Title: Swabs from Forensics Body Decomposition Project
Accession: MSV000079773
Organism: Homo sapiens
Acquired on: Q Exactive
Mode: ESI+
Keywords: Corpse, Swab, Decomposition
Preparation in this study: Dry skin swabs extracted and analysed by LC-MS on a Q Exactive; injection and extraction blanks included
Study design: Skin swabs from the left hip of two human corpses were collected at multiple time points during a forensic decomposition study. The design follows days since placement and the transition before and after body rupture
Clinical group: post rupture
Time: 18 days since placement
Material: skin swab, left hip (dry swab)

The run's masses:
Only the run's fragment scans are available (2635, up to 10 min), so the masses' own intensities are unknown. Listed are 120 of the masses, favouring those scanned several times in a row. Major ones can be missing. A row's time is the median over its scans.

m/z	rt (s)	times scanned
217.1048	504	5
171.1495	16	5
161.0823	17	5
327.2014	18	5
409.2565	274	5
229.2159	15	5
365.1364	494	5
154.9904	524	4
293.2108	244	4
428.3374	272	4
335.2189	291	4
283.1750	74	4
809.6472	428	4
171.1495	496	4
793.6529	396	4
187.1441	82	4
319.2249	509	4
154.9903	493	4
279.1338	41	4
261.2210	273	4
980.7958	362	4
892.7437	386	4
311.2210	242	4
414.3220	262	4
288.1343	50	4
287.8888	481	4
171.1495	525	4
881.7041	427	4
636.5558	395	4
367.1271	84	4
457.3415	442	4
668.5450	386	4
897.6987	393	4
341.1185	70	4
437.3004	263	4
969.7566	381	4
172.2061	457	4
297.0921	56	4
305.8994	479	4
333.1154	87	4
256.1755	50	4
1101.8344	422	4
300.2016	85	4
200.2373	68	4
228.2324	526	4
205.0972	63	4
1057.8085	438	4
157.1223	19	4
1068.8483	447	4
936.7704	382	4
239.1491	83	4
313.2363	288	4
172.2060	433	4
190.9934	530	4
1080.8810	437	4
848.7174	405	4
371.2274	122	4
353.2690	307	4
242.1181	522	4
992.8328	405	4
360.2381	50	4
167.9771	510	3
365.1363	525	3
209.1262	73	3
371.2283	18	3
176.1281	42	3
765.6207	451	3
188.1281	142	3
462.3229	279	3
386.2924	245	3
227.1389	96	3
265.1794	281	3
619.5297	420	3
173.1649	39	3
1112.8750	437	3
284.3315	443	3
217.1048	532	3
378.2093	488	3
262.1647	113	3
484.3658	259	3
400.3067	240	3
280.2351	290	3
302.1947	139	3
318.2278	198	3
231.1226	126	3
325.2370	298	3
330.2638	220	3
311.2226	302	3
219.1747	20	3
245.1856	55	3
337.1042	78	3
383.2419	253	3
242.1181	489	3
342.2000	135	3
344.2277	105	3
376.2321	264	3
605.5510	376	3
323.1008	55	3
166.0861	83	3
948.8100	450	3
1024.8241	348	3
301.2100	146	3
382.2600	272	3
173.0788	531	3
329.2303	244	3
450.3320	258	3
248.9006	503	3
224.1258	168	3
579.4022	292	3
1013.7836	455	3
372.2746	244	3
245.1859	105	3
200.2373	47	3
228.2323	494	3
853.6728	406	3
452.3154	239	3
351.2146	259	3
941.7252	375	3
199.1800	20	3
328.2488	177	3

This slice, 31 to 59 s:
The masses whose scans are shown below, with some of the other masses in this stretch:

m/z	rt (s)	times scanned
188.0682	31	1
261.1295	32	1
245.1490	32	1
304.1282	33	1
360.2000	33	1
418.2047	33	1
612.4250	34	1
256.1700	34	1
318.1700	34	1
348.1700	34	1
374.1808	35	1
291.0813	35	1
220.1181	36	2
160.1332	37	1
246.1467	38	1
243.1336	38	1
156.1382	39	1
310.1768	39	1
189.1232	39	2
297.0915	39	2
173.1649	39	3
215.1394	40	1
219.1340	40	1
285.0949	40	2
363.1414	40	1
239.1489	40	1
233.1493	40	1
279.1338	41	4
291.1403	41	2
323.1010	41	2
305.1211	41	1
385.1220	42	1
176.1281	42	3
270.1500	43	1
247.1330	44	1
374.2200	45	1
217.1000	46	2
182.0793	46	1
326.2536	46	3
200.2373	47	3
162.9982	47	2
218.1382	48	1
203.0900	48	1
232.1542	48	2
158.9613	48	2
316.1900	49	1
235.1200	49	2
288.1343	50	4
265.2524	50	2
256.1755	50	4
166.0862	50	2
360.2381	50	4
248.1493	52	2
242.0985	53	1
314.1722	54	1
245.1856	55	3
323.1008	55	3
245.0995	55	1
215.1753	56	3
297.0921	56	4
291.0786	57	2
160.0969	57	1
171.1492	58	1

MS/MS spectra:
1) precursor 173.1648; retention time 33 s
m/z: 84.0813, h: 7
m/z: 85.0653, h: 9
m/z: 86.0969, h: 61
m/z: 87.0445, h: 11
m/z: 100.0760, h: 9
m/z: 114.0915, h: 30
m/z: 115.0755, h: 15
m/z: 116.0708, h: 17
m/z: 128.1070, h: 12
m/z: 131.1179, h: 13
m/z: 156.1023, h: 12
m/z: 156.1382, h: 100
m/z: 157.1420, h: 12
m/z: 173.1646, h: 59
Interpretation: Likely formula C9H20N2O ([M+H]+, ion C9H21N2O+). Class: Carboximidic acids and derivatives.
Fragment ions: 173.1646: C9H21N2O+ precursor | 156.1382: C9H18NO+ (loss of NH3) | 131.1179: C6H15N2O+ (loss of C3H6) | 128.1070: C7H14NO+ (loss of C2H7N) | 114.0915: C6H12NO+ (loss of C3H9N) | 100.0760: C5H10NO+ (loss of C4H11N) | 86.0969: C5H12N+ (loss of C4H9NO) | 85.0653: C5H9O+ (loss of C4H12N2) | 84.0813: C5H10N+ (loss of C4H11NO)

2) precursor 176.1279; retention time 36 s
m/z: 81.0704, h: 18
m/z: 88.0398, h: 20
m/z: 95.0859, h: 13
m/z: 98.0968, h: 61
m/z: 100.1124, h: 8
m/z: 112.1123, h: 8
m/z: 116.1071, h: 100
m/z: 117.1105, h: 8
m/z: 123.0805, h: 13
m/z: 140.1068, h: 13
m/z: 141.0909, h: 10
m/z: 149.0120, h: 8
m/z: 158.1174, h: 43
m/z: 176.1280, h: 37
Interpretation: Likely formula C8H17NO3 ([M+H]+, ion C8H18NO3+). Class: Carboxylic acids and derivatives.
Fragment ions: 176.1280: C8H18NO3+ precursor | 158.1174: C8H16NO2+ (loss of H2O) | 141.0909: C8H13O2+ (loss of H2O + NH3) | 140.1068: C8H14NO+ (loss of 2 H2O) | 123.0805: C8H11O+ (loss of 2 H2O + NH3) | 116.1071: C6H14NO+ (loss of C2H4O2) | 112.1123: C7H14N+ (loss of CH2O2 + H2O) | 100.1124: C6H14N+ (loss of C2H4O3) | 98.0968: C6H12N+ (loss of C2H6O3) | 95.0859: C7H11+ | 88.0398: C3H6NO2+ (loss of C5H12O) | 81.0704: C6H9+
Chance of each structure for C8H17NO3 [M+H]+: CCCCC(O)C(N)CC(=O)O (in silico) (0.05) | Statine, CC(C)CC(N)C(O)CC(=O)O (0.05) | other (0.90)

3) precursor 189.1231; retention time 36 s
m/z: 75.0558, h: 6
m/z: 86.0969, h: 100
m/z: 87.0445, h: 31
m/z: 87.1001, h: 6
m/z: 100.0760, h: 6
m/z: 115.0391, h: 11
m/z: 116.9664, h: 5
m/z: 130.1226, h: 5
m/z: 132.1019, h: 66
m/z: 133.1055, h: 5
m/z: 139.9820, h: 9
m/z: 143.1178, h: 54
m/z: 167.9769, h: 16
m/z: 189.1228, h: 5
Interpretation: Likely formula C8H16N2O3 ([M+H]+, ion C8H17N2O3+). Class: Carboxylic acids and derivatives.
Fragment ions: 189.1228: C8H17N2O3+ precursor | 143.1178: C7H15N2O+ (loss of CH2O2) | 132.1019: C6H14NO2+ (loss of C2H3NO) | 130.1226: C7H16NO+ (loss of CHNO2) | 115.0391: C5H7O3+ (loss of C3H10N2) | 100.0760: C5H10NO+ (loss of C3H7NO2) | 87.0445: C4H7O2+ (loss of C4H10N2O) | 86.0969: C5H12N+ (loss of C3H5NO3) | 75.0558: C2H7N2O+ (loss of C6H10O2)
Chance of each structure for C8H16N2O3 [M+H]+: Gly-Ile, CCC(C)C(NC(=O)CN)C(=O)O (0.17) | Gly-Leu, CC(C)CC(NC(=O)CN)C(=O)O (0.09) | other (0.74)

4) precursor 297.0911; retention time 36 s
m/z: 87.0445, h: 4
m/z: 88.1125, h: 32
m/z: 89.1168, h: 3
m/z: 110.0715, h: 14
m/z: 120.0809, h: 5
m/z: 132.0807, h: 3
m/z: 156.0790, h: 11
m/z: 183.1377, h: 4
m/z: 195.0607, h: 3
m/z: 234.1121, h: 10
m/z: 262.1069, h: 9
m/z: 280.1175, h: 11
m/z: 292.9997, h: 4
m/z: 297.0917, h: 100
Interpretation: By mass alone: 132.0807 C9H10N+, 120.0809 C8H10N+, 88.1125 C5H14N+, 87.0445 C4H7O2+. Commonly read as 120.0809 (phenylalanine immonium), though other structures fit.

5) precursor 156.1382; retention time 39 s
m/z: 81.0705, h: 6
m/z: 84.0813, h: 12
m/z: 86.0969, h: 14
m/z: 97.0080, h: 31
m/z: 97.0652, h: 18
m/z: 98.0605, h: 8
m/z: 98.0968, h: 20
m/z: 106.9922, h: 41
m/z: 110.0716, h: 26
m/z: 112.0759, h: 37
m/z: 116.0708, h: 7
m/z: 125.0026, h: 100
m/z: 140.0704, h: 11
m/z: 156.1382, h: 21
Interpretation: Elutes with scan 1, and the two masses fit one molecule, C9H20N2O, as [M+H]+ there and [M+H-NH3]+ here. That would make the ion C9H18NO+.

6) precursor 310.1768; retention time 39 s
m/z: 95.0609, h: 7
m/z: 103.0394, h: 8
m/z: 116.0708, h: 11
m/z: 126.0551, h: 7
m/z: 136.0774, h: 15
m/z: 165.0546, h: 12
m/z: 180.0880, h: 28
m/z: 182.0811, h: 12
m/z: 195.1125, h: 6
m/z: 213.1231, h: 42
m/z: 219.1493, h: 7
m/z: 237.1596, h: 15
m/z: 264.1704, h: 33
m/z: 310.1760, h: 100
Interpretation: Likely formula C15H23N3O4 ([M+H]+, ion C15H24N3O4+).
Fragment ions: 310.1760: C15H24N3O4+ precursor | 264.1704: C14H22N3O2+ (loss of CH2O2) | 237.1596: C13H21N2O2+ (loss of C2H3NO2) | 219.1493: C13H19N2O+ (loss of C2H5NO3) | 213.1231: C10H17N2O3+ (loss of C5H7NO) | 195.1125: C10H15N2O2+ (loss of C5H9NO2) | 182.0811: C9H12NO3+ (loss of C6H12N2O) | 165.0546: C9H9O3+ (loss of C6H15N3O) | 126.0551: C6H8NO2+ (loss of C9H16N2O2) | 116.0708: C5H10NO2+ (loss of C10H14N2O2) | 103.0394: C4H7O3+ | 95.0609: C5H7N2+
Chance of each structure for C15H23N3O4 [M+H]+: Pro-Pro-Pro, O=C(O)C1CCCN1C(=O)C1CCCN1C(=O)C1CCCN1 (0.39) | H-Lys-Tyr-OH, NCCCCC(N)C(=O)NC(Cc1ccc(O)cc1)C(=O)O (0.05) | other (0.56)

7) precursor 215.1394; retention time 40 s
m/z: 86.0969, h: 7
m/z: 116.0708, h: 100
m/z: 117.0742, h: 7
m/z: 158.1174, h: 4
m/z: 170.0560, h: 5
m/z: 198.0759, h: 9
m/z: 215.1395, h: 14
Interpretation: Likely formula C10H18N2O3 ([M+H]+, ion C10H19N2O3+). Class: Carboxylic acids and derivatives.
Fragment ions: 215.1395: C10H19N2O3+ precursor | 116.0708: C5H10NO2+ (loss of C5H9NO) | 86.0969: C5H12N+ (loss of C5H7NO3)

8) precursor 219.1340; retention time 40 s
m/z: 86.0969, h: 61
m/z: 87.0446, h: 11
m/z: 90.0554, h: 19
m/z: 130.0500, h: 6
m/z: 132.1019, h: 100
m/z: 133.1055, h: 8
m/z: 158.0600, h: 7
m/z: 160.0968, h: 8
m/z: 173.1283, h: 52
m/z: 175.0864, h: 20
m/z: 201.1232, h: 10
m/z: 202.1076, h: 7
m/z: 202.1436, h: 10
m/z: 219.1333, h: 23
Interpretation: Level 3: C9H18N2O4 | [M+H]+ | Serylleucine or isomer | CC(C)CC(NC(=O)C(N)CO)C(=O)O. (Organic acids and derivatives > Carboxylic acids and derivatives).
Fragment ions: 219.1333: C9H19N2O4+ precursor | 201.1232: C9H17N2O3+ (loss of H2O) | 173.1283: C8H17N2O2+ (loss of CH2O2) | 132.1019: C6H14NO2+ (loss of C3H5NO2) | 86.0969: C5H12N+ (loss of C4H7NO4)

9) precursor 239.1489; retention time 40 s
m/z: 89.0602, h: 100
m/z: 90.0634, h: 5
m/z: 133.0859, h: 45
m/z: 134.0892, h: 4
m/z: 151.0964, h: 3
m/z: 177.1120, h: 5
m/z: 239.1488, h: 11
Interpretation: The ion is C10H23O6+. Class: Organooxygen compounds.
Fragment ions: 239.1488: C10H23O6+ precursor | 177.1120: C8H17O4+ (loss of C2H6O2) | 133.0859: C6H13O3+ (loss of C4H10O3) | 89.0602: C4H9O2+ (loss of C6H14O4)

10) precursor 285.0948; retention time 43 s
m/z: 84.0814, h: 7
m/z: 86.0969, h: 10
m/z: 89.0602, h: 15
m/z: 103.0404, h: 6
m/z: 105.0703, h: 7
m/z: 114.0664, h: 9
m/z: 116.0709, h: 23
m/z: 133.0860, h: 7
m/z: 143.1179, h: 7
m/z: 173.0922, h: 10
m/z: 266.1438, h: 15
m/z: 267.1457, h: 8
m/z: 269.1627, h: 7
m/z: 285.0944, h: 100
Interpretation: By mass alone: 173.0922 C7H13N2O3+, 133.0860 C6H13O3+, 116.0709 C5H10NO2+, 114.0664 C4H8N3O+, 105.0703 C8H9+, 89.0602 C4H9O2+, 84.0814 C5H10N+. Commonly read as 133.0860 (polyethylene glycol unit), 89.0602 (polyethylene glycol unit), 84.0814 (lysine or pipecolate immonium), though other structures fit.

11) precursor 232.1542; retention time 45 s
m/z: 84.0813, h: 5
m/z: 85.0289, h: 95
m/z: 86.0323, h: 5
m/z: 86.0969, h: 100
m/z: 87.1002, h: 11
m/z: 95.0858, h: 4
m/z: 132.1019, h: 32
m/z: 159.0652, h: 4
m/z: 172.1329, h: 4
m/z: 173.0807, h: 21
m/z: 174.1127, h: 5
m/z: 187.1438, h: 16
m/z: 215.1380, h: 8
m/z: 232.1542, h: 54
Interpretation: Level 3: CAR 4:0 | C11H21NO4 | [M+H]+. The spectrum gives chain length, not branching or attachment site.
Fragment ions: 232.1542: C11H22NO4+ precursor | 174.1127: C8H16NO3+ (loss of C3H6O) | 173.0807: C8H13O4+ (loss of C3H9N) | 172.1329: C9H18NO2+ (loss of C2H4O2) | 132.1019: C6H14NO2+ (loss of C5H8O2) | 86.0969: C5H12N+ (loss of C6H10O4) | 85.0289: C4H5O2+ (loss of C7H17NO2) | 84.0813: C5H10N+ (loss of C6H12O4)

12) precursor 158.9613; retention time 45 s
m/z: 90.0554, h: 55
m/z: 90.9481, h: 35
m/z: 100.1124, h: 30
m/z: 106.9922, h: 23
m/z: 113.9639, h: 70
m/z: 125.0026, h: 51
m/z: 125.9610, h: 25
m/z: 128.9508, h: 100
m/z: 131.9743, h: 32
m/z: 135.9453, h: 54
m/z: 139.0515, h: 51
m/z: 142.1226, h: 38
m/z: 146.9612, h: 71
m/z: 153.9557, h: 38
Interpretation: Reads as salt cluster ion.

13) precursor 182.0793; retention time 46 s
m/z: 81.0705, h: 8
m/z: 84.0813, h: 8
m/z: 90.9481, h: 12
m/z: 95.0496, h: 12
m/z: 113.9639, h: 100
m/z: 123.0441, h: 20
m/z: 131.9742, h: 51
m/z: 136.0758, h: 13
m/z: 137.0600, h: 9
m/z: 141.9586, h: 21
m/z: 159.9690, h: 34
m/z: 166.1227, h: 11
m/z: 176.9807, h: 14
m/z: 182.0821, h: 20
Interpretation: By mass alone: 123.0441 C7H7O2+, 84.0813 C5H10N+, 81.0705 C6H9+.

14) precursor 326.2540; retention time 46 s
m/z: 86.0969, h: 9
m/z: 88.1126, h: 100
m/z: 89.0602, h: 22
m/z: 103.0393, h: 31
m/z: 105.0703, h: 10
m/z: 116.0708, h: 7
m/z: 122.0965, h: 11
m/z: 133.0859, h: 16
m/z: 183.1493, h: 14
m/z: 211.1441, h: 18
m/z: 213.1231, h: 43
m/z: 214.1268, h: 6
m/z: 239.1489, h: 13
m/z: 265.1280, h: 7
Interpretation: By mass alone: 122.0965 C8H12N+, 116.0708 C5H10NO2+, 105.0703 C8H9+, 103.0393 C4H7O3+, 89.0602 C4H9O2+, 88.1126 C5H14N+, 86.0969 C5H12N+. Commonly read as 89.0602 (polyethylene glycol unit), though other structures fit.

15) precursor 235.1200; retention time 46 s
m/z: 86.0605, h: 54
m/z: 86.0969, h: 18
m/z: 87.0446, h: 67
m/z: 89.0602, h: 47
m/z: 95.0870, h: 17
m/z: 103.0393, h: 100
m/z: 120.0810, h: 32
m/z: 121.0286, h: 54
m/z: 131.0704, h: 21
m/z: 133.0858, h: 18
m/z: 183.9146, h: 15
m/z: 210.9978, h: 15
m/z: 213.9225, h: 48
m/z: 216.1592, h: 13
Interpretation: By mass alone: 120.0810 C8H10N+, 89.0602 C4H9O2+, 87.0446 C4H7O2+, 86.0969 C5H12N+, 86.0605 C4H8NO+. Commonly read as 120.0810 (phenylalanine immonium), 89.0602 (polyethylene glycol unit), 86.0969 (leucine or isoleucine immonium), though other structures fit.

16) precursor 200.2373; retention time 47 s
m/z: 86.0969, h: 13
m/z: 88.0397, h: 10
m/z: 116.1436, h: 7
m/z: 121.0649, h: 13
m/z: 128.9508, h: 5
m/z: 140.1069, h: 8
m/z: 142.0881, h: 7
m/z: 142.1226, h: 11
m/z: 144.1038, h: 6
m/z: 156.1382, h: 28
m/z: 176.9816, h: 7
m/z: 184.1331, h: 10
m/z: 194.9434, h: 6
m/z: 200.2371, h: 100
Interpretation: Reads as inorganic or metal-containing ion. A better scan would help confirm this.

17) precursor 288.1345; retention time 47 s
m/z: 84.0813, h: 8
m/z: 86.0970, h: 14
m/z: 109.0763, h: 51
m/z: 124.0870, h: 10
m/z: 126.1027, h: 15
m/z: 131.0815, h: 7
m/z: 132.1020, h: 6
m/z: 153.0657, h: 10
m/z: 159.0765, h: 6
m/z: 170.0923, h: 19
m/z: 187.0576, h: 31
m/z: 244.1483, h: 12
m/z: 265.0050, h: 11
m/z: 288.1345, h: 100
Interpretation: Best ion formula, uncertain: C15H18N3O3+.
Fragment ions: 288.1345: C15H18N3O3+ precursor | 170.0923: C7H12N3O2+ (loss of C8H6O) | 159.0765: C6H11N2O3+ (loss of C9H7N) | 153.0657: C7H9N2O2+ (loss of C8H9NO) | 131.0815: C5H11N2O2+ (loss of C10H7NO) | 126.1027: C6H12N3+ (loss of C9H6O3) | 124.0870: C6H10N3+ (loss of C9H8O3) | 109.0763: C6H9N2+ (loss of C9H9NO3) | 86.0970: C5H12N+ | 84.0813: C5H10N+

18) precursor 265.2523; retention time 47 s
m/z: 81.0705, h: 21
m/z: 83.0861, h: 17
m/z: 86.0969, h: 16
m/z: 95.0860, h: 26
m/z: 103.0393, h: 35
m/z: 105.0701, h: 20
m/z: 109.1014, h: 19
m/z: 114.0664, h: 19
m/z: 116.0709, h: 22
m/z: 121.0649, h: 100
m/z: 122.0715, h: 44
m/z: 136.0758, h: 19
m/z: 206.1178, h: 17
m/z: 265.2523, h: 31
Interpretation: By mass alone: 109.1014 C8H13+, 95.0860 C7H11+, 83.0861 C6H11+, 81.0705 C6H9+.

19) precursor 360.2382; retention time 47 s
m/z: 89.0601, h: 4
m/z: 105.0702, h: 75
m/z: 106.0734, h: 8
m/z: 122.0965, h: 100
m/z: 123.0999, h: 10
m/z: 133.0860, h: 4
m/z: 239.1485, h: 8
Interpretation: Best ion formula, uncertain: C18H34NO6+.
Fragment ions: 239.1485: C10H23O6+ (loss of C8H11N) | 105.0702: C8H9+

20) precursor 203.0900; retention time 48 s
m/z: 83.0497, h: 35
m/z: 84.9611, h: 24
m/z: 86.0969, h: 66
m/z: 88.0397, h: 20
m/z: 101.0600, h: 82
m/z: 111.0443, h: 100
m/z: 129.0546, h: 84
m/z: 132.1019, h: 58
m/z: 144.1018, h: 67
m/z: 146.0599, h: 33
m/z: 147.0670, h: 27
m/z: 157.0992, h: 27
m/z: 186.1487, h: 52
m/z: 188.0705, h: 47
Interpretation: By mass alone: 129.0546 C6H9O3+, 111.0443 C6H7O2+, 101.0600 C5H9O2+, 83.0497 C5H7O+.

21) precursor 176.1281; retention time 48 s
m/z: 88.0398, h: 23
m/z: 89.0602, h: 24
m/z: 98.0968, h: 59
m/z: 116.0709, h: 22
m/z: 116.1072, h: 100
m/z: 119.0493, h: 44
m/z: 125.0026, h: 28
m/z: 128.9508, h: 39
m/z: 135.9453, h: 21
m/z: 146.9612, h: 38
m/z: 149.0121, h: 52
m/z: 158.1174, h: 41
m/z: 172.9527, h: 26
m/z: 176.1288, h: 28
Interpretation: The ion is C8H18NO3+.
Fragment ions: 176.1288: C8H18NO3+ precursor | 158.1174: C8H16NO2+ (loss of H2O) | 116.1072: C6H14NO+ (loss of C2H4O2) | 116.0709: C5H10NO2+ (loss of C3H8O) | 98.0968: C6H12N+ (loss of C2H6O3) | 89.0602: C4H9O2+ (loss of C4H9NO) | 88.0398: C3H6NO2+ (loss of C5H12O)

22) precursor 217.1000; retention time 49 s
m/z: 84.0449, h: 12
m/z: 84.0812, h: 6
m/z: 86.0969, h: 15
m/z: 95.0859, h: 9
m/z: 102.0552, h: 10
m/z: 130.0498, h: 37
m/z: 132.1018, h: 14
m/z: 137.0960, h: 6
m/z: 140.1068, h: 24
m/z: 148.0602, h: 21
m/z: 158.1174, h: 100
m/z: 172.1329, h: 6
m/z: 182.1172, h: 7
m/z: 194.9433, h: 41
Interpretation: By mass alone: 102.0552 C4H8NO2+, 95.0859 C7H11+, 86.0969 C5H12N+, 84.0812 C5H10N+, 84.0449 C4H6NO+.

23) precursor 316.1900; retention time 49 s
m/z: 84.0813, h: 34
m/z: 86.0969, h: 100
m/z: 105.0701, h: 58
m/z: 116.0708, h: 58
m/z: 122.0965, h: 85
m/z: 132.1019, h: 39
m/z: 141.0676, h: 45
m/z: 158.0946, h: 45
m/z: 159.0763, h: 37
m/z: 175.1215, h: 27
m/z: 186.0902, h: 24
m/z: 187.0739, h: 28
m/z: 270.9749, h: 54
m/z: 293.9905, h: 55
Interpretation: Ranked ion formulas (unconfirmed): C19H26NO3+ 0.65. The first would be C19H25NO3 as [M+H]+. Under C19H26NO3+: fragment formulas: 132.1019 C6H14NO2+, 122.0965 C8H12N+, 116.0708 C5H10NO2+, 105.0701 C8H9+, 86.0969 C5H12N+, 84.0813 C5H10N+.

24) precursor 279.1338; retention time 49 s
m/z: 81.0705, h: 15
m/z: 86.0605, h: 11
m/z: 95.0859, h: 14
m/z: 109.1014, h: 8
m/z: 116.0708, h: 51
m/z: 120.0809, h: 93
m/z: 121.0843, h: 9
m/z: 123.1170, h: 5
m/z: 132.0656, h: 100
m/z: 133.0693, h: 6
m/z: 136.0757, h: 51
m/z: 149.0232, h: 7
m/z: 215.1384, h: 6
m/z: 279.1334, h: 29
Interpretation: Tentatively tyrosyl-proline, NC(Cc1ccc(O)cc1)C(=O)N1CCCC1C(=O)O or a related isomer (C14H18N2O4, [M+H]+). Class: Carboxylic acids and derivatives.
Fragment ions: 279.1334: C14H19N2O4+ precursor | 149.0232: C8H5O3+ (loss of C6H14N2O) | 136.0757: C8H10NO+ (loss of C6H9NO3) | 132.0656: C5H10NO3+ (loss of C9H9NO) | 123.1170: C9H15+ (loss of C5H4N2O4) | 120.0809: C8H10N+ (loss of C6H9NO4) | 116.0708: C5H10NO2+ (loss of C9H9NO2) | 109.1014: C8H13+ (loss of C6H6N2O4) | 95.0859: C7H11+ (loss of C7H8N2O4) | 86.0605: C4H8NO+ (loss of C10H11NO3) | 81.0705: C6H9+ (loss of C8H10N2O4)
Chance of each structure for C14H18N2O4 [M+H]+: tyrosyl-proline, NC(Cc1ccc(O)cc1)C(=O)N1CCCC1C(=O)O (0.31) | NC(Cc1ccccc1)C(=O)N1CC(O)CC1C(=O)O (0.12) | other (0.57)

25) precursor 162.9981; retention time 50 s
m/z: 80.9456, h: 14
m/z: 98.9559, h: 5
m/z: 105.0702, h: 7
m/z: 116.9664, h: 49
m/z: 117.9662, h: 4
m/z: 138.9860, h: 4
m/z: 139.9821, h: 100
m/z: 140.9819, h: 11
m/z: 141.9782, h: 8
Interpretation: Reads as inorganic or metal-containing ion.

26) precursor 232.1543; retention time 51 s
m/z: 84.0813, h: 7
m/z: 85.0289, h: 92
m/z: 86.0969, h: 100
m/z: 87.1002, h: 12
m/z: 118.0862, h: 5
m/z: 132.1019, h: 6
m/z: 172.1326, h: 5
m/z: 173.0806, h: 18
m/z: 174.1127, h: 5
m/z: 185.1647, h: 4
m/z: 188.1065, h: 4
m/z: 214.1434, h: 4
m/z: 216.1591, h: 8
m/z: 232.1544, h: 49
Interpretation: acylcarnitine; CAR 4:0; C11H21NO4; [M+H]+. Branching and the place of the chain on the backbone are not determined.
Fragment ions: 232.1544: C11H22NO4+ precursor | 174.1127: C8H16NO3+ (loss of C3H6O) | 173.0806: C8H13O4+ (loss of C3H9N) | 172.1326: C9H18NO2+ (loss of C2H4O2) | 132.1019: C6H14NO2+ (loss of C5H8O2) | 118.0862: C5H12NO2+ (loss of C6H10O2) | 86.0969: C5H12N+ (loss of C6H10O4) | 85.0289: C4H5O2+ (loss of C7H17NO2) | 84.0813: C5H10N+ (loss of C6H12O4)

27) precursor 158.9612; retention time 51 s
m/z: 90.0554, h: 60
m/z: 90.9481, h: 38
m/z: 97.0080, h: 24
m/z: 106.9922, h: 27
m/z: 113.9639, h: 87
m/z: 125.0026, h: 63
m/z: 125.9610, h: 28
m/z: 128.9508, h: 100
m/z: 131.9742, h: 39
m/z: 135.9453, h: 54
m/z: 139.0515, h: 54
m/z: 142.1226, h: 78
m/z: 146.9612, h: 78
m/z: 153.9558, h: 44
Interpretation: Reads as inorganic or metal-containing ion.

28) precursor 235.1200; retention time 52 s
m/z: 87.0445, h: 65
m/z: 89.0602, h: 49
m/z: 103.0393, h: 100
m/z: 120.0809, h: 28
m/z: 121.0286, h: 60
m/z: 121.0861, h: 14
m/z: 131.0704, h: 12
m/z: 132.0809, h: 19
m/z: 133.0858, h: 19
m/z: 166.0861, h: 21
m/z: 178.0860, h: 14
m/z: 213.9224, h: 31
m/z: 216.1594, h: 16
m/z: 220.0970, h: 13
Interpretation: By mass alone: 132.0809 C9H10N+, 120.0809 C8H10N+, 89.0602 C4H9O2+, 87.0445 C4H7O2+. Commonly read as 120.0809 (phenylalanine immonium), 89.0602 (polyethylene glycol unit), though other structures fit.

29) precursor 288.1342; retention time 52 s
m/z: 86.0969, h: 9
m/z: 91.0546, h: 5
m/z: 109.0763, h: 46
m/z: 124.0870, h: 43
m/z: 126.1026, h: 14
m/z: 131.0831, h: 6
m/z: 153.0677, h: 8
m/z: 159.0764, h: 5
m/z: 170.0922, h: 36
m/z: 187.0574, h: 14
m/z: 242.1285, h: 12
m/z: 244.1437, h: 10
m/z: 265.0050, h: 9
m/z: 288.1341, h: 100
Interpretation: The ion is C15H18N3O3+. Class: Carboxylic acids and derivatives.
Fragment ions: 288.1341: C15H18N3O3+ precursor | 244.1437: C14H18N3O+ (loss of CO2) | 242.1285: C14H16N3O+ (loss of CH2O2) | 170.0922: C7H12N3O2+ (loss of C8H6O) | 159.0764: C6H11N2O3+ (loss of C9H7N) | 126.1026: C6H12N3+ (loss of C9H6O3) | 124.0870: C6H10N3+ (loss of C9H8O3) | 109.0763: C6H9N2+ (loss of C9H9NO3) | 91.0546: C7H7+ (loss of C8H11N3O3) | 86.0969: C5H12N+

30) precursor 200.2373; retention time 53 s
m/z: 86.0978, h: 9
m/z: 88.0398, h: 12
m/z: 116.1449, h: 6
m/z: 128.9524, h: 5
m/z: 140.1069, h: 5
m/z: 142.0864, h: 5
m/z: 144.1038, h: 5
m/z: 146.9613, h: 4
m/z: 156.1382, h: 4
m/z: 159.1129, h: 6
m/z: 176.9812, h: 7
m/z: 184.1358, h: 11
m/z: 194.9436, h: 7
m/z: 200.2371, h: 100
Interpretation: Reads as inorganic or metal-containing ion. A better scan would help confirm this.

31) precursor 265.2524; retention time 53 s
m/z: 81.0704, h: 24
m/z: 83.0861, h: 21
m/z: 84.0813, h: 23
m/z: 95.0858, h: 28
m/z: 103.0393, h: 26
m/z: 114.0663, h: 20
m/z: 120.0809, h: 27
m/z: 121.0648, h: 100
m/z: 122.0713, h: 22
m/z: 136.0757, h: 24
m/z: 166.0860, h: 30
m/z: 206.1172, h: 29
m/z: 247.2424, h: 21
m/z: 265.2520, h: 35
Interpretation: Precursor loses H2O to 247.2424. By mass alone: 95.0858 C7H11+, 83.0861 C6H11+, 81.0704 C6H9+.

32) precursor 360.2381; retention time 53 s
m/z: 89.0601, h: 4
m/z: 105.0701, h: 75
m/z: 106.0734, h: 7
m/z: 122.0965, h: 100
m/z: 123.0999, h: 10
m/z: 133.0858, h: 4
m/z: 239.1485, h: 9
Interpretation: Best ion formula, uncertain: C18H34NO6+.
Fragment ions: 239.1485: C10H23O6+ (loss of C8H11N) | 105.0701: C8H9+ | 89.0601: C4H9O2+

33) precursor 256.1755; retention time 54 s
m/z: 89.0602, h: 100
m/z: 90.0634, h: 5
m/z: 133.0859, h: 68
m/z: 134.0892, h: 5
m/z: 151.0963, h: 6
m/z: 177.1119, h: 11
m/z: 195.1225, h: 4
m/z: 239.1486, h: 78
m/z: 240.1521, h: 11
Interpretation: Best structure, with high confidence: pentaethylene glycol, OCCOCCOCCOCCOCCO (C10H22O6, [M+NH4]+). Class: Organooxygen compounds.
Fragment ions: 239.1486: C10H23O6+ (loss of NH3) | 195.1225: C8H19O5+ (*OCCOCCOCCOCCO) | 177.1119: C8H17O4+ (*CCOCCOCCOCCO) | 151.0963: C6H15O4+ (*OCCOCCOCCO) | 133.0859: C6H13O3+ (*CCOCCOCCO) | 89.0602: C4H9O2+ (*CCOCCO)
Chance of each structure for C10H22O6 [M+NH4]+: pentaethylene glycol, OCCOCCOCCOCCOCCO (0.91) | other (0.09)

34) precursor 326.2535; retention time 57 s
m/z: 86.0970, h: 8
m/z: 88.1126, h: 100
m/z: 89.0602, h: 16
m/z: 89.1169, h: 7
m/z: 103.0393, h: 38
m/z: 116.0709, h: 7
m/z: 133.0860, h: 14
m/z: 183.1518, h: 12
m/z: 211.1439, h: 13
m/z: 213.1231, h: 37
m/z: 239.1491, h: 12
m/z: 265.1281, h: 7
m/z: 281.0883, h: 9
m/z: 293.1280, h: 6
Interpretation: By mass alone: 116.0709 C5H10NO2+, 103.0393 C4H7O3+, 89.0602 C4H9O2+, 88.1126 C5H14N+, 86.0970 C5H12N+. Commonly read as 89.0602 (polyethylene glycol unit), though other structures fit.

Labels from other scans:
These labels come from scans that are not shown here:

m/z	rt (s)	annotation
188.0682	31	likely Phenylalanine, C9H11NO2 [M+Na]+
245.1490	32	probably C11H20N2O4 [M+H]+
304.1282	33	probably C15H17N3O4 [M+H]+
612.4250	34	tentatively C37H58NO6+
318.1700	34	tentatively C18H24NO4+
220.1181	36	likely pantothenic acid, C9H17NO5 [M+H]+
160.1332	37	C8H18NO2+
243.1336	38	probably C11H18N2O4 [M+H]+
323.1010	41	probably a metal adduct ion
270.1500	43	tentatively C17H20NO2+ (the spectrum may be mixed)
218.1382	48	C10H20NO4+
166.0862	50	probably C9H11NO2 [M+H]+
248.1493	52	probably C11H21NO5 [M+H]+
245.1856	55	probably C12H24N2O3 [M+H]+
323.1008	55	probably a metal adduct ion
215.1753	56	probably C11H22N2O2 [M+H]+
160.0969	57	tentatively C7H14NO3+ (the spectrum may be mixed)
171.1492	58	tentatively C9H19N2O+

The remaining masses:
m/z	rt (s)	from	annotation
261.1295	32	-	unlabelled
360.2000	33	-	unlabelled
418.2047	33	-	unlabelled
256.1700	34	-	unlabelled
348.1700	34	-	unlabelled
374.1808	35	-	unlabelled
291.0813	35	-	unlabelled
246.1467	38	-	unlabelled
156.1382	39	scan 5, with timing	probably [M+H-NH3]+ of the molecule that gives 173.1649 (C9H20N2O)
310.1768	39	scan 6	probably C15H23N3O4 [M+H]+
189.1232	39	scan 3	probably C8H16N2O3 [M+H]+
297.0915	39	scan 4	unlabelled
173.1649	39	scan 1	probably C9H20N2O [M+H]+
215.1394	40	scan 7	probably C10H18N2O3 [M+H]+
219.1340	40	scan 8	tentatively Serylleucine or an isomer, C9H18N2O4 [M+H]+
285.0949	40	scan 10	unlabelled
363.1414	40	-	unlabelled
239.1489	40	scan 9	C10H23O6+
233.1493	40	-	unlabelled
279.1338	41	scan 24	tentatively tyrosyl-proline or an isomer, C14H18N2O4 [M+H]+
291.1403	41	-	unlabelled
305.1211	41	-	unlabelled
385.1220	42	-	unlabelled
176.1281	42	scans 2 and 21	probably C8H17NO3 [M+H]+
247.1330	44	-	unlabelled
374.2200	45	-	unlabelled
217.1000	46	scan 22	unlabelled
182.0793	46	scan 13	unlabelled
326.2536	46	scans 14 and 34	unlabelled
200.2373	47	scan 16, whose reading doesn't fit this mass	unlabelled
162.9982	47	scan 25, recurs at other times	probably an inorganic or metal-containing ion (perhaps background, or a peak's tail)
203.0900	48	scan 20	unlabelled
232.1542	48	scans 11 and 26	CAR 4:0, C11H21NO4 [M+H]+
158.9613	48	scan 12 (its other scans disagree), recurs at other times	probably a salt cluster ion (perhaps background, or a peak's tail)
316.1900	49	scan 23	unlabelled
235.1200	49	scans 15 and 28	unlabelled
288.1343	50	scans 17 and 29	tentatively C15H18N3O3+
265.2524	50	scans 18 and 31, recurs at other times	unlabelled (perhaps background, or a peak's tail)
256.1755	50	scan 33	pentaethylene glycol, C10H22O6 [M+NH4]+, usually a lab contaminant
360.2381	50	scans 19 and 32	tentatively C18H34NO6+
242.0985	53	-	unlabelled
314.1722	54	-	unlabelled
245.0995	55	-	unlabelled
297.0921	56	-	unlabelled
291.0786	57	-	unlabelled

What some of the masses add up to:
- At 39 s, 2 masses probably come from one molecule, C9H20N2O: 173.1649 [M+H]+ and 156.1382 [M+H-NH3]+.